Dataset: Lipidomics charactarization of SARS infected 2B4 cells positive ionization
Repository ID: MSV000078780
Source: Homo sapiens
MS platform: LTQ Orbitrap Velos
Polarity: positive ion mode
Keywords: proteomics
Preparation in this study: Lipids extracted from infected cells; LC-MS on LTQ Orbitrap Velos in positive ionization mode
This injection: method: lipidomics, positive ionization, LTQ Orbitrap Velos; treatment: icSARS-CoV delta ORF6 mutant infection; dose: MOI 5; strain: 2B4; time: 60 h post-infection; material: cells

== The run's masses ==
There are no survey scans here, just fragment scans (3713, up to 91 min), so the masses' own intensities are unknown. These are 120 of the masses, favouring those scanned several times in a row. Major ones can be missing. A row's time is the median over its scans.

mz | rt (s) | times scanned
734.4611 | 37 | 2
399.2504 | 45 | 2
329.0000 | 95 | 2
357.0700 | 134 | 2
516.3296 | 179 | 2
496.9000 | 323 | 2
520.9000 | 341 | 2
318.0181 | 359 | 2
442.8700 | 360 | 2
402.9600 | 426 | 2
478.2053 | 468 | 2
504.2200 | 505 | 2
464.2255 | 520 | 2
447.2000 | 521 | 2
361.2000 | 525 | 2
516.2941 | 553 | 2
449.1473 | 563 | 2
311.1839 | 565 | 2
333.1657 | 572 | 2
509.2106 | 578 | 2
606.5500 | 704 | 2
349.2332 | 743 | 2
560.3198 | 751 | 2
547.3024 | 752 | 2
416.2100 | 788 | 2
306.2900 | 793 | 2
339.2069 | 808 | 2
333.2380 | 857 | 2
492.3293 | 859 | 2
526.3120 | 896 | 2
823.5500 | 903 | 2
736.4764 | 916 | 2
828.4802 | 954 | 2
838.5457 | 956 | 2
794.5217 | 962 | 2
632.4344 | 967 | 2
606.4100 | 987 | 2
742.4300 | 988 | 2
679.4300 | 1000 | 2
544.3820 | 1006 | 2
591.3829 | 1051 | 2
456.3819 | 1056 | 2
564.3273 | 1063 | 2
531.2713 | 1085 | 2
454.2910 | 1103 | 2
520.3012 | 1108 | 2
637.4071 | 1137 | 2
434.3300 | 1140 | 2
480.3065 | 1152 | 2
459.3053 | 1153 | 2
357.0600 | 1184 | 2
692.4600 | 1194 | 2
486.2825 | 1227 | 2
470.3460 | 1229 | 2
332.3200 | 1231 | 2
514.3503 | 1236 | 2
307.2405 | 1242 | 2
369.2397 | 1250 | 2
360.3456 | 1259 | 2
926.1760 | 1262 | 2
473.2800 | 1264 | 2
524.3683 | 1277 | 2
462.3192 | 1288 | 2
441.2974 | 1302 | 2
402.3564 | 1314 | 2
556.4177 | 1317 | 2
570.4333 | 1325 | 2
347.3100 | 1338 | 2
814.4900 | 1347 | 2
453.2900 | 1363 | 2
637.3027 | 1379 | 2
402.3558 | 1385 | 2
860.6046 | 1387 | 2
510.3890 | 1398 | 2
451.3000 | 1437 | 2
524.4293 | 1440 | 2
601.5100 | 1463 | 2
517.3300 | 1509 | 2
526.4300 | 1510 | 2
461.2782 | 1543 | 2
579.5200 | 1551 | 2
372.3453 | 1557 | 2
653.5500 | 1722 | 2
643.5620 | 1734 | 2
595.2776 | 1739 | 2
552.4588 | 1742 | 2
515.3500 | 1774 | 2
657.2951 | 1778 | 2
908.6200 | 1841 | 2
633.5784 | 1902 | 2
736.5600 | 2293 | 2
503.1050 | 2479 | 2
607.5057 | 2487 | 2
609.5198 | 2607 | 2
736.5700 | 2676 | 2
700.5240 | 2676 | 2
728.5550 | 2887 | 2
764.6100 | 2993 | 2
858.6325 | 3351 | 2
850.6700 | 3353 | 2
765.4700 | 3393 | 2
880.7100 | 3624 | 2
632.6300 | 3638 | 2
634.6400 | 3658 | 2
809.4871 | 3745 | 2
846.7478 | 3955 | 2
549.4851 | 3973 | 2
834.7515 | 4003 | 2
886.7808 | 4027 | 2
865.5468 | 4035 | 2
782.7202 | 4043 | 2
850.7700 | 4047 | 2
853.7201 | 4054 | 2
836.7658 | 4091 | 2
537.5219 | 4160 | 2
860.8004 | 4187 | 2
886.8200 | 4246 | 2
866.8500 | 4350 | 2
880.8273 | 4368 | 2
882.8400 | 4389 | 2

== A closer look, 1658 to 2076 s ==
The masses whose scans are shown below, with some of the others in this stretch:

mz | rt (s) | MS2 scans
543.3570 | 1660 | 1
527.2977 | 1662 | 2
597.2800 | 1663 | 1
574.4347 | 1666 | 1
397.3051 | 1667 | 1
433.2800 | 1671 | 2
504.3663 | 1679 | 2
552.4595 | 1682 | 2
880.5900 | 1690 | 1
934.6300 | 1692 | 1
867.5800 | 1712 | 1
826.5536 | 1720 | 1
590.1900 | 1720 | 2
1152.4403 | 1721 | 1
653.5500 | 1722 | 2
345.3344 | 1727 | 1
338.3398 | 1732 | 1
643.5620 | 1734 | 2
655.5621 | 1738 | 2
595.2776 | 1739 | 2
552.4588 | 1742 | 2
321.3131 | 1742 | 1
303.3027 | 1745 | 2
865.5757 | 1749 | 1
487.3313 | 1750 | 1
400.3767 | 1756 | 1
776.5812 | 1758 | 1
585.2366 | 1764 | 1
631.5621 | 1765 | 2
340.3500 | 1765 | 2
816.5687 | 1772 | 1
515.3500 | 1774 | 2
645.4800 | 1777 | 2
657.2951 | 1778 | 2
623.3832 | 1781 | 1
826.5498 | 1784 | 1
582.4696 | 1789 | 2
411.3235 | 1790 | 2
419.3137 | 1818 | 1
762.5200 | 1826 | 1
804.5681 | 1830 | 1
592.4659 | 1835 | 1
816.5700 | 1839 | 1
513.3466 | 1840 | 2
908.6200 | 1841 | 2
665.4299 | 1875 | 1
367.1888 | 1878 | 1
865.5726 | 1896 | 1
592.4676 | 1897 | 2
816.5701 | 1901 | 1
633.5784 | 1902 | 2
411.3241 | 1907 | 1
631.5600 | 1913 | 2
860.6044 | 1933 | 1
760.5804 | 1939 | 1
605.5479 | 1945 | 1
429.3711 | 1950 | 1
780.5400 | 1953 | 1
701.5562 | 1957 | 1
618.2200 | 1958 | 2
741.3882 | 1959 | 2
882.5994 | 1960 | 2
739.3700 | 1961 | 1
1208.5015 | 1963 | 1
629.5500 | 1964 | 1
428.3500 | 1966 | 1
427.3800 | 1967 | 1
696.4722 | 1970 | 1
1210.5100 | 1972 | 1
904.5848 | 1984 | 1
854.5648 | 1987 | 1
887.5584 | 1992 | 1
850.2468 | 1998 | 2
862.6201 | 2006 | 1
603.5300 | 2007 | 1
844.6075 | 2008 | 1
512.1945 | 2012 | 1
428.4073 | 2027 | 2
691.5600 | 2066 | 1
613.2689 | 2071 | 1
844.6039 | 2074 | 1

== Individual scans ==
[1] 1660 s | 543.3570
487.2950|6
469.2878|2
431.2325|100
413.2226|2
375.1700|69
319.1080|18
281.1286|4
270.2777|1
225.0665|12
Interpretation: C33H52O4P+; most likely C33H51O4P as [M+H]+. No structure assigned.
Peaks: 225.0665 C11H14O3P+; 319.1080 C17H20O4P+; 375.1700 C21H28O4P+; 431.2325 C25H36O4P+; 487.2950 C29H44O4P+ (C4H8 lost)

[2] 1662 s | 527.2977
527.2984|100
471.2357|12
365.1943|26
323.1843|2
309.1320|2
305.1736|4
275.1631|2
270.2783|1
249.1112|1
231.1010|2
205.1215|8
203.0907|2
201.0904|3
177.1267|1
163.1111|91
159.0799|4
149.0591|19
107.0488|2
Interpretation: Best ion formula, uncertain: C31H43O7+.
Peaks: 149.0591 C9H9O2+; 159.0799 C11H11O+; 163.1111 C11H15O+; 205.1215 C13H17O2+; 305.1736 C18H25O4+; 365.1943 C20H29O6+; 471.2357 C27H35O7+ (C4H8 lost); 527.2984 C31H43O7+ (precursor)

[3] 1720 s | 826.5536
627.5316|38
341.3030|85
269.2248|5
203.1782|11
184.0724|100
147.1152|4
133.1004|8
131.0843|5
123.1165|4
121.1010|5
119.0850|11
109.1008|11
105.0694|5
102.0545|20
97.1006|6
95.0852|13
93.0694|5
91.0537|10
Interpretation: C45H81NO10P+; most likely C45H80NO10P as [M+H]+. No structure assigned. Class: Glycerophospholipids.
Peaks: 91.0537 C7H7+; 93.0694 C7H9+; 95.0852 C7H11+; 97.1006 C7H13+; 102.0545 C4H8NO2+; 105.0694 C8H9+; 109.1008 C8H13+; 119.0850 C9H11+; 121.1010 C9H13+; 123.1165 C9H15+; 131.0843 C10H11+; 133.1004 C10H13+; 184.0724 C5H15NO4P+; 203.1782 C15H23+; 269.2248 C20H29+; 341.3030 C21H41O3+; 627.5316 C41H71O4+
Ranked candidates for C45H80NO10P [M+H]+: CCCCCC=CCC=CCC=CCC=CCCCC(=O)OC(COC(=O)CCCCCCCCCCCCCCCCC)COP(=O)(O)OCCNCC(=O)O 24%; other 76%

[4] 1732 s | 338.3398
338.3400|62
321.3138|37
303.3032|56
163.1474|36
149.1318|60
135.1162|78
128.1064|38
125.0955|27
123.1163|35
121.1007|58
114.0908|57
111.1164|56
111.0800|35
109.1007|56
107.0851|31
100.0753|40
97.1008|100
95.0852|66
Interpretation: C22H44NO+; most likely C22H43NO as [M+H]+. No structure assigned. Class: Fatty Acyls.
Peaks: 95.0852 C7H11+; 97.1008 C7H13+; 100.0753 C5H10NO+; 107.0851 C8H11+; 109.1007 C8H13+; 111.0800 C7H11O+; 111.1164 C8H15+; 114.0908 C6H12NO+; 121.1007 C9H13+; 123.1163 C9H15+; 125.0955 C8H13O+; 128.1064 C7H14NO+; 135.1162 C10H15+; 149.1318 C11H17+; 163.1474 C12H19+; 303.3032 C22H39+ (H2O + NH3 lost); 321.3138 C22H41O+ (NH3 lost); 338.3400 C22H44NO+ (precursor)

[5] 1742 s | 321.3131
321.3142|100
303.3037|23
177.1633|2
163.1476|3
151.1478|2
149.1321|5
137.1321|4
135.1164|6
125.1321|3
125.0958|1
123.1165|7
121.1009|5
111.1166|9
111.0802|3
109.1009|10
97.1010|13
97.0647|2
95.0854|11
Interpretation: Level 3: related to the [M+H-H2O]+ ion of Lactobacillic acid, CCCCCCC1CC1CCCCCCCCCC(=O)O, with +C3H6 (+42.0470 Da). Ion formula C22H41O+.
Peaks: 95.0854 C7H11+; 97.0647 C6H9O+; 97.1010 C7H13+; 109.1009 C8H13+; 111.0802 C7H11O+; 111.1166 C8H15+; 121.1009 C9H13+; 123.1165 C9H15+; 125.0958 C8H13O+; 125.1321 C9H17+; 135.1164 C10H15+; 137.1321 C10H17+; 149.1321 C11H17+; 151.1478 C11H19+; 163.1476 C12H19+; 177.1633 C13H21+; 303.3037 C22H39+ (H2O lost); 321.3142 C22H41O+ (precursor)

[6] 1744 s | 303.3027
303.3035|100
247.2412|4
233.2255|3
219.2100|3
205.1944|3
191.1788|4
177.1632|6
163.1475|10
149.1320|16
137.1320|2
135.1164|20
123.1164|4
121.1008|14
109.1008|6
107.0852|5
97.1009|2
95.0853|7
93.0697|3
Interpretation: The ion is C22H39+.
Peaks: 93.0697 C7H9+; 95.0853 C7H11+; 97.1009 C7H13+; 107.0852 C8H11+; 109.1008 C8H13+; 121.1008 C9H13+; 123.1164 C9H15+; 135.1164 C10H15+; 137.1320 C10H17+; 149.1320 C11H17+; 163.1475 C12H19+; 177.1632 C13H21+; 191.1788 C14H23+; 205.1944 C15H25+ (C7H14 lost); 219.2100 C16H27+ (C6H12 lost); 233.2255 C17H29+ (C5H10 lost); 247.2412 C18H31+ (C4H8 lost); 303.3035 C22H39+ (precursor)
Ranked candidates for C22H38 [M+H]+: CCC=CCC=CCC=CCC=CCCCCCCCCC (in silico) 11%; other 89%

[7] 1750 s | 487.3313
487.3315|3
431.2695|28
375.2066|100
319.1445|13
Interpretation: C30H48O3P+; most likely C30H47O3P as [M+H]+. No structure assigned. Class: Benzene and substituted derivatives.
Peaks: 319.1445 C18H24O3P+; 375.2066 C22H32O3P+; 431.2695 C26H40O3P+ (C4H8 lost); 487.3315 C30H48O3P+ (precursor)
Ranked candidates for C30H47O3P [M+H]+: CCP(=O)(Oc1ccc(C(C)(C)C)cc1C(C)(C)C)Oc1ccc(C(C)(C)C)cc1C(C)(C)C (in silico) 8%; bis(2,4-ditert-butyl-6-methylphenyl) hydrogen phosphite, Cc1cc(C(C)(C)C)cc(C(C)(C)C)c1OP(O)Oc1c(C)cc(C(C)(C)C)cc1C(C)(C)C 6%; bis(2,4-ditert-butylphenyl) ethyl phosphite, CCOP(Oc1ccc(C(C)(C)C)cc1C(C)(C)C)Oc1ccc(C(C)(C)C)cc1C(C)(C)C 4%; bis(2,6-ditert-butyl-4-methylphenyl) hydrogen phosphite, Cc1cc(C(C)(C)C)c(OP(O)Oc2c(C(C)(C)C)cc(C)cc2C(C)(C)C)c(C(C)(C)C)c1 4%; other 78%

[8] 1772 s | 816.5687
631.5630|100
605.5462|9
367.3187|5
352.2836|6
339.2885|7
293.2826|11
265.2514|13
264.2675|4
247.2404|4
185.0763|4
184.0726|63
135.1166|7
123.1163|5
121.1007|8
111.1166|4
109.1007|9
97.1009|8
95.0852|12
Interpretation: Fragments are those of a phosphatidylserine. Mass fits PS 38:2, C44H82NO10P, as [M+H]+.
Peaks: 95.0852 C7H11+; 97.1009 C7H13+; 109.1007 C8H13+; 111.1166 C8H15+; 121.1007 C9H13+; 123.1163 C9H15+; 135.1166 C10H15+; 264.2675 C18H34N+; 265.2514 C18H33O+; 293.2826 C20H37O+; 339.2885 C21H39O3+; 352.2836 C21H38NO3+; 367.3187 C23H43O3+; 605.5462 C39H73O4+; 631.5630 C41H75O4+

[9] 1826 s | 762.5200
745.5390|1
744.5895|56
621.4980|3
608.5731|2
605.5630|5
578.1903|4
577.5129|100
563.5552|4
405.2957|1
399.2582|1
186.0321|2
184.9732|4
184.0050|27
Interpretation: Fragments are those of a phosphatidylserine. Mass fits PS 34:1, C40H76NO10P, as [M+H]+.

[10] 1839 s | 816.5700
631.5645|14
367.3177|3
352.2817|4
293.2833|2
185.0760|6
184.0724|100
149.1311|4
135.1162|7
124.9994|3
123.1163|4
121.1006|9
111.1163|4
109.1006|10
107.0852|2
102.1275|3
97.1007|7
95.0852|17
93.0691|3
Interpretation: C44H83NO10P+; most likely C44H82NO10P as [M+H]+. No structure assigned. Class: Glycerophospholipids.
Peaks: 95.0852 C7H11+; 97.1007 C7H13+; 109.1006 C8H13+; 121.1006 C9H13+; 123.1163 C9H15+; 135.1162 C10H15+; 149.1311 C11H17+; 184.0724 C5H15NO4P+; 631.5645 C41H75O4+

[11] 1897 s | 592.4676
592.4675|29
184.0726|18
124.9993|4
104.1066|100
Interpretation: [M+H]+ of LPC O-24:1, C32H66NO6P.
Peaks: 104.1066 C5H14NO+; 184.0726 C5H15NO4P+; 592.4675 C32H67NO6P+ (precursor)

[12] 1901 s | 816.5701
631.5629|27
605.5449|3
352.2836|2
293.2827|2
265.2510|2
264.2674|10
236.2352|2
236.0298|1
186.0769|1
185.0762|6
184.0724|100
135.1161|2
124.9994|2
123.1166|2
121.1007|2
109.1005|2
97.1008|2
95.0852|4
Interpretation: C44H83NO10P+; most likely C44H82NO10P as [M+H]+. No structure assigned. Class: Glycerophospholipids.
Peaks: 184.0724 C5H15NO4P+; 264.2674 C18H34N+; 631.5629 C41H75O4+

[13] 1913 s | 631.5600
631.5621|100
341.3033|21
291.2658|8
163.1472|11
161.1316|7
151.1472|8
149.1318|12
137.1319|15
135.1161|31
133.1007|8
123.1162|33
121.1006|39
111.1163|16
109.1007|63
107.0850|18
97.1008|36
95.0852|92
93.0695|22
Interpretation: Best ion formula, uncertain: C41H75O4+.
Peaks: 93.0695 C7H9+; 95.0852 C7H11+; 97.1008 C7H13+; 107.0850 C8H11+; 109.1007 C8H13+; 111.1163 C8H15+; 121.1006 C9H13+; 123.1162 C9H15+; 133.1007 C10H13+; 135.1161 C10H15+; 137.1319 C10H17+; 149.1318 C11H17+; 151.1472 C11H19+; 161.1316 C12H17+; 163.1472 C12H19+; 291.2658 C20H35O+; 341.3033 C21H41O3+; 631.5621 C41H75O4+ (precursor)

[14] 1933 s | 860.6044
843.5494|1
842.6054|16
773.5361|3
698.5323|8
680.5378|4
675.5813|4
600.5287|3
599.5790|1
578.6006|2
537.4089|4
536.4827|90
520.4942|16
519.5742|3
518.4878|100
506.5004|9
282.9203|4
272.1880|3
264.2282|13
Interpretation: The ion is C46H86NO13+. This scan alone may not settle the call.

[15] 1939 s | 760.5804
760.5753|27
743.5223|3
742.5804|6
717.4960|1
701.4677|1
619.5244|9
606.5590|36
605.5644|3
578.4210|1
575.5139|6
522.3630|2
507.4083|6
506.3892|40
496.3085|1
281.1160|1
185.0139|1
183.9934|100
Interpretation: Best ion formula, uncertain: C42H83NO8P+.

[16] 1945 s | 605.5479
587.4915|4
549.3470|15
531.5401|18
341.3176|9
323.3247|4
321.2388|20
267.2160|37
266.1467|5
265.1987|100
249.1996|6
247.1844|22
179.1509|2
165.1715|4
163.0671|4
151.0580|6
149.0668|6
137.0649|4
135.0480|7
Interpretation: The ion is C39H73O4+. This scan alone may not settle the call.

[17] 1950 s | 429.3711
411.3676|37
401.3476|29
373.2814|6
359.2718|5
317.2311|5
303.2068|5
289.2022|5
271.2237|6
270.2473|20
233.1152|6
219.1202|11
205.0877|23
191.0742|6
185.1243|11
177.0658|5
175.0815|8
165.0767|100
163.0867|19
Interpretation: Best ion formula, uncertain: C29H49O2+. This scan alone may not settle the call. Much of the strong signal is not assigned to this ion.

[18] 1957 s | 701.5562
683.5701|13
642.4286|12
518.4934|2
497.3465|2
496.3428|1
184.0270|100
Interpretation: C39H78N2O6P+; most likely C39H77N2O6P as [M+H]+. No structure assigned. Class: Sphingolipids. This scan alone may not settle the call.
Peaks: 184.0270 C8H9O3P+•

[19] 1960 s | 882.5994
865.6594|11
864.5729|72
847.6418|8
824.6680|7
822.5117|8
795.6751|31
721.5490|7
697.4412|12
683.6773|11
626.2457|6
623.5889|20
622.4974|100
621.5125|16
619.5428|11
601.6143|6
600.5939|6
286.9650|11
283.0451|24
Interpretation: Best ion formula, uncertain: C45H89NO13P+. This ion alone may not settle the call.
Peaks: 619.5428 C43H71O2+; 721.5490 C43H78O6P+

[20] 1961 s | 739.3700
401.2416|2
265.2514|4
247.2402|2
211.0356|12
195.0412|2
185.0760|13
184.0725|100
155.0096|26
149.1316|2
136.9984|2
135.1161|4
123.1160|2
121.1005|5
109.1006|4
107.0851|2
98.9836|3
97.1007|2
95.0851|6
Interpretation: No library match. No formula scored well. Fragments with one fitting formula: 121.1005 C9H13+, 95.0851 C7H11+.

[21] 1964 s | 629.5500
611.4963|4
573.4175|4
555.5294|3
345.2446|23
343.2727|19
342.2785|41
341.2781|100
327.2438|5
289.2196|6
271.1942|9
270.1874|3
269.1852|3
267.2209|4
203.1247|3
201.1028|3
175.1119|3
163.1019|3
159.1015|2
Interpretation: Best ion formula, uncertain: C41H73O4+. This spectrum alone may not be enough to confirm it. Much of the strong signal is not assigned to this ion.

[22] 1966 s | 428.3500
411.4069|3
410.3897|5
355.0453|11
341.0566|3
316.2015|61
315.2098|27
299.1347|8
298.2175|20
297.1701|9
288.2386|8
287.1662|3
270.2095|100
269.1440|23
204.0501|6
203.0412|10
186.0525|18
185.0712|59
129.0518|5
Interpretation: Best ion formula, uncertain: C28H46NO2+. This scan alone may not settle the call. Much of the strong signal is not assigned to this ion.

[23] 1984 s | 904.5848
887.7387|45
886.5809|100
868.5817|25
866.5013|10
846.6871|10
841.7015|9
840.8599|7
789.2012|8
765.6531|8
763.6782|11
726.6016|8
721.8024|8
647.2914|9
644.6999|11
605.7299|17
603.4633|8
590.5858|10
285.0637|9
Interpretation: Best ion formula, uncertain: C47H87NO13P+. This scan alone may not settle the call.

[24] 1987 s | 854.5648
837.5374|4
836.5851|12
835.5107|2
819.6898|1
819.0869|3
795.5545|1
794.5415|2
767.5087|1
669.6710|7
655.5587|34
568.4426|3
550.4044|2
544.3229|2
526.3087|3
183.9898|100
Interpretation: Best ion formula, uncertain: C50H81NO8P+. This scan alone may not settle the call. Much of the strong signal is not assigned to this ion.

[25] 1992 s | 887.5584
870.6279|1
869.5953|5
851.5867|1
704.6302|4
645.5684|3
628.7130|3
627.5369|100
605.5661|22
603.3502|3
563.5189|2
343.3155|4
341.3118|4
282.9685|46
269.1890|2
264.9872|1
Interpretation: The ion is C45H85NaO13P+. This scan alone may not settle the call.

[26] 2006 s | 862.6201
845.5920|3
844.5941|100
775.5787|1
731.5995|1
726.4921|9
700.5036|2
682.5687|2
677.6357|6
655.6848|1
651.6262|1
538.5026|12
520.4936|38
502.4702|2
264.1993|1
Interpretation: Best ion formula, uncertain: C46H88NO13+. This scan alone may not settle the call.

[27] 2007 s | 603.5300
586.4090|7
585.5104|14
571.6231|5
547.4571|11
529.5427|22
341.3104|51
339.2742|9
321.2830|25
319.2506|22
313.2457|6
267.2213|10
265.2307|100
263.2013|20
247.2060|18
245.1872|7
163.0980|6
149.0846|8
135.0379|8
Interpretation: The ion is C39H71O4+. This scan alone may not settle the call. Much of the strong signal is not assigned to this ion.

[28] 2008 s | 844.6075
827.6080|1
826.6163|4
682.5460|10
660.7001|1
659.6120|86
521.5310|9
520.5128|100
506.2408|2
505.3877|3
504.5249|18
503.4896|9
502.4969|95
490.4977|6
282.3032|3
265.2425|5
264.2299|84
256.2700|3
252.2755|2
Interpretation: The ion is C46H86NO12+. This scan alone may not settle the call.

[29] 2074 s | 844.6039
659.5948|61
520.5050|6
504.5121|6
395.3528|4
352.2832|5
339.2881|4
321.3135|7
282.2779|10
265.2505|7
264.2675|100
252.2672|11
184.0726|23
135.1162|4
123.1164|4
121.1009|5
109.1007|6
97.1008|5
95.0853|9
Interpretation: PS 40:2, C46H86NO10P, [M+H]+; phosphatidylserine by its class-specific fragments.
Peaks: 95.0853 C7H11+; 97.1008 C7H13+; 109.1007 C8H13+; 121.1009 C9H13+; 135.1162 C10H15+; 252.2672 C17H34N+; 264.2675 C18H34N+; 265.2505 C18H33O+; 282.2779 C18H36NO+; 321.3135 C22H41O+; 352.2832 C21H38NO3+; 504.5121 C34H66NO+; 520.5050 C34H66NO2+; 659.5948 C43H79O4+

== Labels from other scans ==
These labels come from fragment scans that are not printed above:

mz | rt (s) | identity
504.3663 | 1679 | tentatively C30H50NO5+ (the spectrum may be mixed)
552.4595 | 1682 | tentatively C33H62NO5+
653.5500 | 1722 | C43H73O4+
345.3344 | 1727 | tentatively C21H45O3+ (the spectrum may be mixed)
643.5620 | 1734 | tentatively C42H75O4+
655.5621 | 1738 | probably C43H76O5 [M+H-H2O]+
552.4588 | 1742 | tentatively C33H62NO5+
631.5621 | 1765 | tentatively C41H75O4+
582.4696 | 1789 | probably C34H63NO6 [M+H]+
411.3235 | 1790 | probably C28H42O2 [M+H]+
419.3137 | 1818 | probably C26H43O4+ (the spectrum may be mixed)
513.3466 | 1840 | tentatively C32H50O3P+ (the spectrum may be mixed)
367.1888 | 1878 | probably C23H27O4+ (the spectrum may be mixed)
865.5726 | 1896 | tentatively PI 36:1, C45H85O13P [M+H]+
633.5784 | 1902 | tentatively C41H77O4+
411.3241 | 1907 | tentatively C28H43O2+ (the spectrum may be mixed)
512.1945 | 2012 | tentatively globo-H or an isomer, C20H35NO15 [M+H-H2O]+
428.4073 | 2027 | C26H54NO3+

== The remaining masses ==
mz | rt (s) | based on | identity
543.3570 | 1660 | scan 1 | probably C33H51O4P [M+H]+
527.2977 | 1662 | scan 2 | tentatively C31H43O7+
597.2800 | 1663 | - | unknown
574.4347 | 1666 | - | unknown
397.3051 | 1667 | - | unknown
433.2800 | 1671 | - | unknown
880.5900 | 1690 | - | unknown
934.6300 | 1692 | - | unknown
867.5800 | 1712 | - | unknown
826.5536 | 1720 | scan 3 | probably C45H80NO10P [M+H]+
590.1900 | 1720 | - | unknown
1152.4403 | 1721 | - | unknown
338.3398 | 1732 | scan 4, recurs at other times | probably C22H43NO [M+H]+ (perhaps background, or a peak's tail)
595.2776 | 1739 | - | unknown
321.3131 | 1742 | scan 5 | C22H41O+
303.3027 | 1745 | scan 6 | C22H39+
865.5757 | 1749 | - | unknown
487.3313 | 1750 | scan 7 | probably C30H47O3P [M+H]+
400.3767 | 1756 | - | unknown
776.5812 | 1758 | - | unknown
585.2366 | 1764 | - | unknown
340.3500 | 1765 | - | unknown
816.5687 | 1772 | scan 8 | PS 38:2, C44H82NO10P [M+H]+
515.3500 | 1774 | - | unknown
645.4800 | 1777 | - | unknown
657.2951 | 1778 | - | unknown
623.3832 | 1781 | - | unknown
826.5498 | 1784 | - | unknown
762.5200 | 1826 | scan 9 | PS 34:1, C40H76NO10P [M+H]+
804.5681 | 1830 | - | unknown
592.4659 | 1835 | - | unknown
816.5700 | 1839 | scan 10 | probably C44H82NO10P [M+H]+
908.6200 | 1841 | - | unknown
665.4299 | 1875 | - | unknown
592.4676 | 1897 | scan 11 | LPC O-24:1, C32H66NO6P [M+H]+
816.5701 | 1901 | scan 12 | probably C44H82NO10P [M+H]+
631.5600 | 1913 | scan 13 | tentatively C41H75O4+
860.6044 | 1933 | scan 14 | probably C46H86NO13+
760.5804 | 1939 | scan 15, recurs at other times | tentatively C42H83NO8P+ (perhaps background, or a peak's tail)
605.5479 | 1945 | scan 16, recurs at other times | probably C39H73O4+ (perhaps background, or a peak's tail)
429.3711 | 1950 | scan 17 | tentatively C29H49O2+ (the spectrum may be mixed)
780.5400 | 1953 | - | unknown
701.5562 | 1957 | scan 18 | probably C39H77N2O6P [M+H]+
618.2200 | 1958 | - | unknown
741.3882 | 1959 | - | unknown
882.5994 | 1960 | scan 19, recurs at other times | tentatively C45H89NO13P+ (perhaps background, or a peak's tail)
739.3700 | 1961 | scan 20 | unknown
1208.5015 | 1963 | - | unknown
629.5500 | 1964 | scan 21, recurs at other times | tentatively C41H73O4+ (the spectrum may be mixed) (perhaps background, or a peak's tail)
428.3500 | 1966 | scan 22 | tentatively C28H46NO2+ (the spectrum may be mixed)
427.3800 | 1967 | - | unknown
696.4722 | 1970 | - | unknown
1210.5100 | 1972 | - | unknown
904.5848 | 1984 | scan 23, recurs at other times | tentatively C47H87NO13P+ (perhaps background, or a peak's tail)
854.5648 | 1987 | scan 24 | tentatively C50H81NO8P+ (the spectrum may be mixed)
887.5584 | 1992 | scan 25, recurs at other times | probably C45H85NaO13P+ (perhaps background, or a peak's tail)
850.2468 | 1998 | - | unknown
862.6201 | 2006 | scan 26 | tentatively C46H88NO13+
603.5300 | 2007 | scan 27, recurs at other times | probably C39H71O4+ (the spectrum may be mixed) (perhaps background, or a peak's tail)
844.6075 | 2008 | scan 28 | probably C46H86NO12+
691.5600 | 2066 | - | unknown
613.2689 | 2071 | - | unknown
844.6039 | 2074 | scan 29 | PS 40:2, C46H86NO10P [M+H]+